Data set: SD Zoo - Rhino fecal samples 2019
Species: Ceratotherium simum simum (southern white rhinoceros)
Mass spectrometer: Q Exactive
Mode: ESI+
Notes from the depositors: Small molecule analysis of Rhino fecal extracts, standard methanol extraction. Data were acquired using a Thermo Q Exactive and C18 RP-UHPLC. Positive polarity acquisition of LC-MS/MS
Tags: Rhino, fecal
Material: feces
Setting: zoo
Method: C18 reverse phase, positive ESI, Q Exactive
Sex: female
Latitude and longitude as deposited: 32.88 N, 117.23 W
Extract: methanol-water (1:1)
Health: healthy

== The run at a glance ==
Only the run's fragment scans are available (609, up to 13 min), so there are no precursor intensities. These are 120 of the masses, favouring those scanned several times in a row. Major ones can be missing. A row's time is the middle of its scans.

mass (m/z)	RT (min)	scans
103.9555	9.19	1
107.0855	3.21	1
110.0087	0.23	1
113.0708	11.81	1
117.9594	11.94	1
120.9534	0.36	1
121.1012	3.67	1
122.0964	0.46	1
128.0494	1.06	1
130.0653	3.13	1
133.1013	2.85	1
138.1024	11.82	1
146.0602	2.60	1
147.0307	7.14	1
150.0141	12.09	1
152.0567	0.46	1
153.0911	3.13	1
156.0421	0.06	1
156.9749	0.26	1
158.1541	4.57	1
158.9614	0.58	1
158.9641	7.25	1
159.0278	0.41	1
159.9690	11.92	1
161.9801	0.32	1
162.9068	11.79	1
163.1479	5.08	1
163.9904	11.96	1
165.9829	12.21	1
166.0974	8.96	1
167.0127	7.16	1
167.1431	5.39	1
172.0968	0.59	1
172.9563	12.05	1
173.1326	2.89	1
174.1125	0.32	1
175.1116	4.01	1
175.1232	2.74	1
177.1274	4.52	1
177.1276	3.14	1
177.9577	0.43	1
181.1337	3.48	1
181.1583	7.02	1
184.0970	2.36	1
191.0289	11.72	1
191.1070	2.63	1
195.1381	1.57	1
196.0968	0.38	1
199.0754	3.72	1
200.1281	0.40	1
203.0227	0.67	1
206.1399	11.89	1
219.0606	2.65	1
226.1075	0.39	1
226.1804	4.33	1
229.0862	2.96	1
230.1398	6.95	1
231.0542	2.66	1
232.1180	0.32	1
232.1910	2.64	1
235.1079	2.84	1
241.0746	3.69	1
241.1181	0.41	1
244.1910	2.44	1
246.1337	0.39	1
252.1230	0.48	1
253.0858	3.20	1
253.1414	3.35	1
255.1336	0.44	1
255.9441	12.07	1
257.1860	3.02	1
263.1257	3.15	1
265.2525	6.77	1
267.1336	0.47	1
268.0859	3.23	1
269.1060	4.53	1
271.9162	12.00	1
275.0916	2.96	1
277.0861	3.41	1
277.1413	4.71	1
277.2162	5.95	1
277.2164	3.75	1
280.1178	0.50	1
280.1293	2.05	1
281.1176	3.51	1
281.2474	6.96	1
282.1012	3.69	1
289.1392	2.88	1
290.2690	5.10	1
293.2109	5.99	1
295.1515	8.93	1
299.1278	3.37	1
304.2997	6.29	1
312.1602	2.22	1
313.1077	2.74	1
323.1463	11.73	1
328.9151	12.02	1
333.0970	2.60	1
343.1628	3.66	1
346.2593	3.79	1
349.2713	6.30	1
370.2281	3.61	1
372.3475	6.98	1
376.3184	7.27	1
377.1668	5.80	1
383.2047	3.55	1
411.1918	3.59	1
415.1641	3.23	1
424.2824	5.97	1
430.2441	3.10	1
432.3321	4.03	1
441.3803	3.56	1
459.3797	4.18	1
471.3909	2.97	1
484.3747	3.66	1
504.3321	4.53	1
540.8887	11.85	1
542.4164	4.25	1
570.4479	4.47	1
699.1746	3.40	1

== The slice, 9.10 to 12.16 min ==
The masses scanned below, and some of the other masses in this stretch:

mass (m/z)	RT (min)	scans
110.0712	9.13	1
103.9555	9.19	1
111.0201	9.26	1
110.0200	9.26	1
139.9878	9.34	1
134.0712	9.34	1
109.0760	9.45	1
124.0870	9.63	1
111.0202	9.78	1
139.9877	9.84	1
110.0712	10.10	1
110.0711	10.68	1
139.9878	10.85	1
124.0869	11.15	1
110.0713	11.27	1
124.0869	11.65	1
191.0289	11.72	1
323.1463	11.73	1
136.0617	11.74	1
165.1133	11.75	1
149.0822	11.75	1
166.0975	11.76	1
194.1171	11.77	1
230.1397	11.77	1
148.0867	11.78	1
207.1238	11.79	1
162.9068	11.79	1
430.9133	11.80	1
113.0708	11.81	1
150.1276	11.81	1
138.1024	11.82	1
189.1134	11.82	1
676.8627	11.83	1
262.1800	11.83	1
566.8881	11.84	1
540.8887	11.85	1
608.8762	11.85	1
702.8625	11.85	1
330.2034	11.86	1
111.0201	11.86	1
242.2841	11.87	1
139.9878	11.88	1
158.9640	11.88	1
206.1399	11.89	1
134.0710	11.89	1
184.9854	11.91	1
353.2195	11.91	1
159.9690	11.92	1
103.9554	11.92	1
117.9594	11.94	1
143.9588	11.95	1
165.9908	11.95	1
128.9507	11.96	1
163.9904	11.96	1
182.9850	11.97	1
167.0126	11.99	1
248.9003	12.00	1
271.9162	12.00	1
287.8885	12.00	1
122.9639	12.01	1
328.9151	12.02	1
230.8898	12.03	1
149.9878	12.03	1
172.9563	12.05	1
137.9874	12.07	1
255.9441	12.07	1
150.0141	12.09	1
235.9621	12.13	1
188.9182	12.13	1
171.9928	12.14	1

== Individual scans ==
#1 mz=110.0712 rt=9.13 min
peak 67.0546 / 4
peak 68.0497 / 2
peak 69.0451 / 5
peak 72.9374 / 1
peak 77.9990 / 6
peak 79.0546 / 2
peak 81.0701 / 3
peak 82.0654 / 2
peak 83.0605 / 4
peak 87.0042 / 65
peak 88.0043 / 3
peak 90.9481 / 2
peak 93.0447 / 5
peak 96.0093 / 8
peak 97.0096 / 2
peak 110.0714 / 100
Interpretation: C5H8N3+; most likely C5H7N3 as [M+H]+. No structure assigned.

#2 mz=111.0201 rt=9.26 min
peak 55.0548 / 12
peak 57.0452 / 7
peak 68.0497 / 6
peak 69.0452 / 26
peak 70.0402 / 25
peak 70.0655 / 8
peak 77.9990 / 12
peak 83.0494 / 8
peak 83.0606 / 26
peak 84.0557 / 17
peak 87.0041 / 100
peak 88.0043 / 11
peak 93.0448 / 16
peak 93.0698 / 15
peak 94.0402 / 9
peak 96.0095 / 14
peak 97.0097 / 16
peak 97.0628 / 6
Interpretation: Unassigned.

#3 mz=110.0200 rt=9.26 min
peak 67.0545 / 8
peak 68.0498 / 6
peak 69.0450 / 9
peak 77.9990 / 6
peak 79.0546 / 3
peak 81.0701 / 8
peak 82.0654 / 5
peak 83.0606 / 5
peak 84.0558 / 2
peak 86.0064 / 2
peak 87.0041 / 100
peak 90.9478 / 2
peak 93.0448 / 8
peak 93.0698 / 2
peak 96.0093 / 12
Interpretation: No confident match or formula.

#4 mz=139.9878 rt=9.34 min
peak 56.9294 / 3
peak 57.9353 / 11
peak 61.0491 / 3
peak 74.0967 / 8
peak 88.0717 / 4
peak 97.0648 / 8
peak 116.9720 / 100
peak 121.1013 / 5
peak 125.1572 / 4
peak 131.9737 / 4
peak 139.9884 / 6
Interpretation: Likely inorganic or metal-containing ion. Estimated probability 0.80.

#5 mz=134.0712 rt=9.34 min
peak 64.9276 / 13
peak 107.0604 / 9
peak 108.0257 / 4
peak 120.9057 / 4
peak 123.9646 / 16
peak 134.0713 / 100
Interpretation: Best ion formula, uncertain: C7H8N3+.

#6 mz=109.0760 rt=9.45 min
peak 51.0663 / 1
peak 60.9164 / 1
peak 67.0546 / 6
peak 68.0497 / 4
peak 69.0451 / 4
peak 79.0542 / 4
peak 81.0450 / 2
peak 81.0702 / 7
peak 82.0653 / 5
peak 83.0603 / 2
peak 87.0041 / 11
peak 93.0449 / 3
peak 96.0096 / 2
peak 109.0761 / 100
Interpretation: Composition C6H9N2+; not identified further. Estimated probability 1.00.
Assigned peaks: m/z 109.0761 C6H9N2+ (precursor); m/z 93.0449 C5H5N2+; m/z 83.0603 C4H7N2+; m/z 82.0653 C5H8N+; m/z 81.0450 C4H5N2+; m/z 69.0451 C3H5N2+; m/z 68.0497 C4H6N+; m/z 67.0546 C5H7+

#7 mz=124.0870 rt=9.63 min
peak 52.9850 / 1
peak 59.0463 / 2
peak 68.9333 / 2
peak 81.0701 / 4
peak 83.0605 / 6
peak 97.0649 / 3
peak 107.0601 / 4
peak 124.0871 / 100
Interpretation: Composition C6H10N3+; not identified further.

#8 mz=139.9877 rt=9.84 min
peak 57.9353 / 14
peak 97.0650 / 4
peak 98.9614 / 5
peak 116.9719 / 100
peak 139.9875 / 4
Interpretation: Likely inorganic or metal-containing ion. Estimated probability 0.80.

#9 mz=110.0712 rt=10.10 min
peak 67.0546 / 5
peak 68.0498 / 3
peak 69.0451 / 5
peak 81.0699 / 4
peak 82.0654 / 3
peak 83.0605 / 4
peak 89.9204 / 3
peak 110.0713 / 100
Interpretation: Composition C5H8N3+; not identified further.

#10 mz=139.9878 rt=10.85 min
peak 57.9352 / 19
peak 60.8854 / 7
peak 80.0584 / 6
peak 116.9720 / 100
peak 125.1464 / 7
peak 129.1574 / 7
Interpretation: Likely inorganic or metal-containing ion. Estimated probability 0.65.

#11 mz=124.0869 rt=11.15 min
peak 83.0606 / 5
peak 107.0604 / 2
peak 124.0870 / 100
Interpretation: Composition C6H10N3+; not identified further. A better scan would help confirm this. Estimated probability 0.98.
Assigned peaks: m/z 124.0870 C6H10N3+ (precursor); m/z 107.0604 C6H7N2+; m/z 83.0606 C4H7N2+

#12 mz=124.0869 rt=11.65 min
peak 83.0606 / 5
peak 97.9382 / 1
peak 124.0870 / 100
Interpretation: Composition C6H10N3+; not identified further. A better scan would help confirm this. Estimated probability 0.98.
Assigned peaks: m/z 124.0870 C6H10N3+ (precursor); m/z 83.0606 C4H7N2+

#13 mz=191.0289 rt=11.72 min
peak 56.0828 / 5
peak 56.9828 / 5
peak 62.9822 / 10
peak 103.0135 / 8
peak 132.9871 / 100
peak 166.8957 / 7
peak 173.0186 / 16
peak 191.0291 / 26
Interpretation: Likely inorganic or metal-containing ion. Estimated probability 0.80.

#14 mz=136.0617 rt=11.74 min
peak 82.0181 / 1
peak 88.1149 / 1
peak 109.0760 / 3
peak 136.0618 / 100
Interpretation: Best ion formula, uncertain: C5H6N5+.

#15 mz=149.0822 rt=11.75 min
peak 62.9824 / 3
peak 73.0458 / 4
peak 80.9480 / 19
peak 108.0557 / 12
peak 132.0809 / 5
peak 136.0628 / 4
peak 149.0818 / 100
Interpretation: Composition C7H9N4+; not identified further. A better scan would help confirm this.

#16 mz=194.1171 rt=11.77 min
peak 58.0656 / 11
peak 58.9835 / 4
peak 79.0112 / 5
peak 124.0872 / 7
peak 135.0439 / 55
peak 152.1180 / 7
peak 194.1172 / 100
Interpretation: [M]+ of C11H16NO2; best candidate, uncertain: (4-carboxyphenyl)methyl-trimethylazanium, C[N+](C)(C)Cc1ccc(C(=O)O)cc1. Estimated probability 0.55.
Candidates for C11H16NO2 [M]+, with the chance of each: (4-carboxyphenyl)methyl-trimethylazanium, C[N+](C)(C)Cc1ccc(C(=O)O)cc1 (0.55); (3-carboxyphenyl)methyl-trimethylazanium, C[N+](C)(C)Cc1cccc(C(=O)O)c1 (0.06); something else (0.39)
Assigned peaks: m/z 194.1172 C11H16NO2+ (precursor); m/z 135.0439 C8H7O2+; m/z 58.0656 C3H8N+

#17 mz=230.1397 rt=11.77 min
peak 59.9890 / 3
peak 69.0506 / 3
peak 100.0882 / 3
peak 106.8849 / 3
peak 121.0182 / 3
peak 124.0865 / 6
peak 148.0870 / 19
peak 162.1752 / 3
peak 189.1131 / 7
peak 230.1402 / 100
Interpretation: Composition C12H16N5+; not identified further. A better scan would help confirm this. Estimated probability 0.97.
Assigned peaks: m/z 230.1402 C12H16N5+ (precursor); m/z 189.1131 C10H13N4+; m/z 148.0870 C8H10N3+; m/z 124.0865 C6H10N3+

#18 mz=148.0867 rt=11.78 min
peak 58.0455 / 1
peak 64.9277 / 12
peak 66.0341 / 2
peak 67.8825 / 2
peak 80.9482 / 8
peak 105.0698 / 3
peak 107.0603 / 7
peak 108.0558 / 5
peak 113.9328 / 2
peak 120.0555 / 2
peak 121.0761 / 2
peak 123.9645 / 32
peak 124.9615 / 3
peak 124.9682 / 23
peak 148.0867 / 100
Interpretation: Best ion formula, uncertain: C8H10N3+.

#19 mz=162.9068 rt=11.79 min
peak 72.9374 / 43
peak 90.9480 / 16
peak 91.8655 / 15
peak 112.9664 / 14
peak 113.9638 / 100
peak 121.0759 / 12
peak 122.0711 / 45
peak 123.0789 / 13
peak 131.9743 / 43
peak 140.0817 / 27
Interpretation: Likely inorganic or metal-containing ion. Estimated probability 0.80.

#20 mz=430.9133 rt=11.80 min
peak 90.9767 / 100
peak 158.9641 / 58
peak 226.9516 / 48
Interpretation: Likely salt cluster ion. Estimated probability 0.84.

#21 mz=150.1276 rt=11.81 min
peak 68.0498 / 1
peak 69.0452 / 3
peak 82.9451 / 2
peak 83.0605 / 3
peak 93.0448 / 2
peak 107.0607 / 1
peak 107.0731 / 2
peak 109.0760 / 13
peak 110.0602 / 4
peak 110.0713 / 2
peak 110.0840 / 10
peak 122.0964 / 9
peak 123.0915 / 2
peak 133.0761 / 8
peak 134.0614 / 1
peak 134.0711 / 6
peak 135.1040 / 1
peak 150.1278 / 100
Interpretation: Composition C10H16N+; not identified further.

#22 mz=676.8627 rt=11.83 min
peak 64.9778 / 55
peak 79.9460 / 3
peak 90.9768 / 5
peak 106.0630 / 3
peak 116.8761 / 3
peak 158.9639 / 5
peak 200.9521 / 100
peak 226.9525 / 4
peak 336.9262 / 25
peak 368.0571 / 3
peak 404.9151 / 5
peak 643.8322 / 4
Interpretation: Likely inorganic or metal-containing ion. Estimated probability 0.80.

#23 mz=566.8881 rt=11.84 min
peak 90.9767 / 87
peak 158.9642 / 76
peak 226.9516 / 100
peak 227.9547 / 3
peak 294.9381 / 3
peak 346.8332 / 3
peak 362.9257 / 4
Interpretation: Likely salt cluster ion. Estimated probability 0.80.

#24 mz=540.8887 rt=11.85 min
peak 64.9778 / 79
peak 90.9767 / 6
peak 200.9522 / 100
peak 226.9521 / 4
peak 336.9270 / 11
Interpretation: Likely inorganic or metal-containing ion. Estimated probability 0.80.

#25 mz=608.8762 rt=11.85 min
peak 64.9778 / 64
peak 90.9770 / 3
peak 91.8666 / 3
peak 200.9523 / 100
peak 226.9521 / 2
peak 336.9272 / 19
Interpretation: Likely inorganic or metal-containing ion. Estimated probability 0.80.

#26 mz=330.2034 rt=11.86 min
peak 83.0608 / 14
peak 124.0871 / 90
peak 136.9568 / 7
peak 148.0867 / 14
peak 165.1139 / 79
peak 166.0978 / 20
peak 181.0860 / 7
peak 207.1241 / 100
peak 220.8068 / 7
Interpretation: Best ion formula, uncertain: C16H24N7O+. This ion alone may not settle the call. Estimated probability 0.68.
Assigned peaks: m/z 207.1241 C10H15N4O+; m/z 166.0978 C8H12N3O+; m/z 165.1139 C8H13N4+; m/z 148.0867 C8H10N3+; m/z 124.0871 C6H10N3+; m/z 83.0608 C4H7N2+

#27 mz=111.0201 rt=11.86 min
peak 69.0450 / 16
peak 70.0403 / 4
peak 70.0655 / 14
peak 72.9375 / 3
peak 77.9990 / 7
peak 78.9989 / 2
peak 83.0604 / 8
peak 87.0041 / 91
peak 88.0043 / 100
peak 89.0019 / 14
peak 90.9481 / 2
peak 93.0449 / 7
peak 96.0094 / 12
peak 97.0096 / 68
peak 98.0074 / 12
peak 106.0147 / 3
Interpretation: No annotation.

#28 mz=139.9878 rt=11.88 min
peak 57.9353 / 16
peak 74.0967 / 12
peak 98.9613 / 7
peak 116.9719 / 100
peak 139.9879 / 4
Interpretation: Likely inorganic or metal-containing ion. A better scan would help confirm this. Estimated probability 0.77.

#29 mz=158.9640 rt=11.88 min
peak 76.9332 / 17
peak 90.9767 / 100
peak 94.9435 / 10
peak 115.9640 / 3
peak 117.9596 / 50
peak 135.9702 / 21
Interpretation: Likely salt cluster ion. Estimated probability 0.80.

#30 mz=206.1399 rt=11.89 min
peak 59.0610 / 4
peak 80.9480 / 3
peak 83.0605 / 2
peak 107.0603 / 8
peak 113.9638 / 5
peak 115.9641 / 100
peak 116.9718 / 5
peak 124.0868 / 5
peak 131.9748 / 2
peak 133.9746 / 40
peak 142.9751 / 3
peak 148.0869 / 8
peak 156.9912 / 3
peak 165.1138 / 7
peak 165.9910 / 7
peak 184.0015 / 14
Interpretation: Best ion formula, uncertain: C10H16N5+. A better scan would help confirm this. Some main peaks are unassigned, so the spectrum may be mixed.

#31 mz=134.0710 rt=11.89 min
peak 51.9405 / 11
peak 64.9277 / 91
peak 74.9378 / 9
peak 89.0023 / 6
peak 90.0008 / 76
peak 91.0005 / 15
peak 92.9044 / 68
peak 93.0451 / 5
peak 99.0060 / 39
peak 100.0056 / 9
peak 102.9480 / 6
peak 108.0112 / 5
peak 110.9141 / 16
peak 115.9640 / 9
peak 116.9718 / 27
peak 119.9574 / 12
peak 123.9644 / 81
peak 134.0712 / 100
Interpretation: Composition C7H8N3+; not identified further. A better scan would help confirm this. Some main peaks are unassigned, so the spectrum may be mixed.

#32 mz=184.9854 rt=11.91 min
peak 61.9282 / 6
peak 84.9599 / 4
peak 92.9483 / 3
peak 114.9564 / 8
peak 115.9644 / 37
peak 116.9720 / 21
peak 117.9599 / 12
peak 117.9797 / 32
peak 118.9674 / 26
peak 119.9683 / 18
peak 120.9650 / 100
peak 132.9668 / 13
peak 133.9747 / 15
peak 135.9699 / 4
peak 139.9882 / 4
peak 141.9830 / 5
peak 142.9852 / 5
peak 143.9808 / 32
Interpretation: Likely inorganic or metal-containing ion. Estimated probability 0.80.

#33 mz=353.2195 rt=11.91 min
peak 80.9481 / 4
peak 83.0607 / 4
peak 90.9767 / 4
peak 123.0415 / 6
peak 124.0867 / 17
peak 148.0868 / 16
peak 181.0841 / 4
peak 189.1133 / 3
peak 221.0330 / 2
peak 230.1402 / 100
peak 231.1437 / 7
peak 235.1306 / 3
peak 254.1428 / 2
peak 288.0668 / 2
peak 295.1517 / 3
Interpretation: Likely magnesium adduct ion: MgC13H35N3O4S+. A better scan would help confirm this. Estimated probability 0.68.

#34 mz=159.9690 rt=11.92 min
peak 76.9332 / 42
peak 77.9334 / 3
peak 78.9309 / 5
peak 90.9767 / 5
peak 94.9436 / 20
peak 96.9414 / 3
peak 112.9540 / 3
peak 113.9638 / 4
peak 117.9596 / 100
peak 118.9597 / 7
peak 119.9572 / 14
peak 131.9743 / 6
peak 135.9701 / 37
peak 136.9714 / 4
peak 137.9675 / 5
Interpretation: Likely inorganic or metal-containing ion. Estimated probability 0.80.

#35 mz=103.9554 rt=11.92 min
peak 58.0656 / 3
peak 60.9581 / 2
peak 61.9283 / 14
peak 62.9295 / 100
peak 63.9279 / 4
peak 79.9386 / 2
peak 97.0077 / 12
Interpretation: Likely inorganic or metal-containing ion. Estimated probability 0.80.

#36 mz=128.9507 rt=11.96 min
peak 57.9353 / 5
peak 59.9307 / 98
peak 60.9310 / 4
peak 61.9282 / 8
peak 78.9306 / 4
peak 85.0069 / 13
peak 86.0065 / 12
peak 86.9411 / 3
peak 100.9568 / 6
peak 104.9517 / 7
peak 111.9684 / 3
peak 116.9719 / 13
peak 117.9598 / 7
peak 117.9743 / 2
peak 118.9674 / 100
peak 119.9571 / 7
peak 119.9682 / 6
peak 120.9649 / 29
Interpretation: Likely inorganic or metal-containing ion. Estimated probability 0.80.

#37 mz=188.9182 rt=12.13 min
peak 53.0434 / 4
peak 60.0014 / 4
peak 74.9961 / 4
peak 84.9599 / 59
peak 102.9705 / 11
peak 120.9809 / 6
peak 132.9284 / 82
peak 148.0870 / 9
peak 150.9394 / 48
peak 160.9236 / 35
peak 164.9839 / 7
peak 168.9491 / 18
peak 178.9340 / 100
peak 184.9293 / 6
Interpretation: Likely inorganic or metal-containing ion. Estimated probability 0.80.

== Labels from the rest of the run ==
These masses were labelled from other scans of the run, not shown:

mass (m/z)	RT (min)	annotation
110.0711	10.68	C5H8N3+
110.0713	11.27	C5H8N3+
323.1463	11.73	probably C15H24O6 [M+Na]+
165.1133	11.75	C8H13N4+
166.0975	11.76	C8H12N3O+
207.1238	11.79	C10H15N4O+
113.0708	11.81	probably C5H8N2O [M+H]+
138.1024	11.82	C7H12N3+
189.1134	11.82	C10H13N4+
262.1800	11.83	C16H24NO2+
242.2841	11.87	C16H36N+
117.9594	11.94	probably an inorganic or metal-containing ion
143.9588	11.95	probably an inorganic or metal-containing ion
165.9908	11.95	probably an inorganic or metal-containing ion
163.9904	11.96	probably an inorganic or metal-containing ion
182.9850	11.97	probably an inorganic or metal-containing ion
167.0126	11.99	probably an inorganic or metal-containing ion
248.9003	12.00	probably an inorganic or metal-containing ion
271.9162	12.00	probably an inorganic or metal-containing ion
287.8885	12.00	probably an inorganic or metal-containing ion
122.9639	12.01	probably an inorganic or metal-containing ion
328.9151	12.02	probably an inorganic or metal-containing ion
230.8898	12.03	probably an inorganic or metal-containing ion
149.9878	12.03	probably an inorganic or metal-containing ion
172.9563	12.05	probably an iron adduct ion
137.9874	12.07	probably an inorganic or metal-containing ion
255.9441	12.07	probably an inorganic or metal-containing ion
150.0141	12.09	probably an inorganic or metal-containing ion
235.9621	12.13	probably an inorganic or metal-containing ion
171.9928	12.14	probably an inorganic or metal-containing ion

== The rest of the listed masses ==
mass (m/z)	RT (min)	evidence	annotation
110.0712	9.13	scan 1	probably C5H7N3 [M+H]+
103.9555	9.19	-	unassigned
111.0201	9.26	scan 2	unassigned
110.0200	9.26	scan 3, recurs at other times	unassigned (perhaps background, or a peak's tail)
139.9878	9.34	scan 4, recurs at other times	probably an inorganic or metal-containing ion (perhaps background, or a peak's tail)
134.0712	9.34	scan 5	tentatively C7H8N3+
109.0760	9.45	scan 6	C6H9N2+
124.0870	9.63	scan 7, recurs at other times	probably C6H10N3+ (perhaps background, or a peak's tail)
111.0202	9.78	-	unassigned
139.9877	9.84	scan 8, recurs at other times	probably an inorganic or metal-containing ion (perhaps background, or a peak's tail)
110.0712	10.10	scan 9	probably C5H8N3+
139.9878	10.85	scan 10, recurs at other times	probably an inorganic or metal-containing ion (perhaps background, or a peak's tail)
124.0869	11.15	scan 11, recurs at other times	probably C6H10N3+ (perhaps background, or a peak's tail)
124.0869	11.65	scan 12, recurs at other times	probably C6H10N3+ (perhaps background, or a peak's tail)
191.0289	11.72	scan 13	probably an inorganic or metal-containing ion
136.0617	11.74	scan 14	tentatively C5H6N5+
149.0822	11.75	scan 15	probably C7H9N4+
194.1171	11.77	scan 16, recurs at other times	tentatively (4-carboxyphenyl)methyl-trimethylazanium, C11H16NO2 [M]+, usually a lab contaminant (perhaps background, or a peak's tail)
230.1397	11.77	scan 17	probably C12H16N5+
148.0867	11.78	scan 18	tentatively C8H10N3+
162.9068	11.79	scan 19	probably an inorganic or metal-containing ion
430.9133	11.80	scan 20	probably a salt cluster ion
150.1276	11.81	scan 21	probably C10H16N+
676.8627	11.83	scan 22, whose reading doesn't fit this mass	unassigned
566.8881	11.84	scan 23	probably a salt cluster ion
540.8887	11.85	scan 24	probably an inorganic or metal-containing ion
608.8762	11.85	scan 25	probably an inorganic or metal-containing ion
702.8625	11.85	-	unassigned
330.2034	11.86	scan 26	tentatively C16H24N7O+
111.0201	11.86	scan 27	unassigned
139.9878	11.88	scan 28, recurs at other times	probably an inorganic or metal-containing ion (perhaps background, or a peak's tail)
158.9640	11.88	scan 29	probably a salt cluster ion
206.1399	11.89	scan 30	tentatively C10H16N5+ (the spectrum may be mixed)
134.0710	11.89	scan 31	probably C7H8N3+ (the spectrum may be mixed)
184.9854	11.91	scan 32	probably an inorganic or metal-containing ion
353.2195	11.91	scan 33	probably a magnesium adduct ion
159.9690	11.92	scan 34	probably an inorganic or metal-containing ion
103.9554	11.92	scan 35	probably an inorganic or metal-containing ion
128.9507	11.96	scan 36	probably an inorganic or metal-containing ion
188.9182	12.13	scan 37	probably an inorganic or metal-containing ion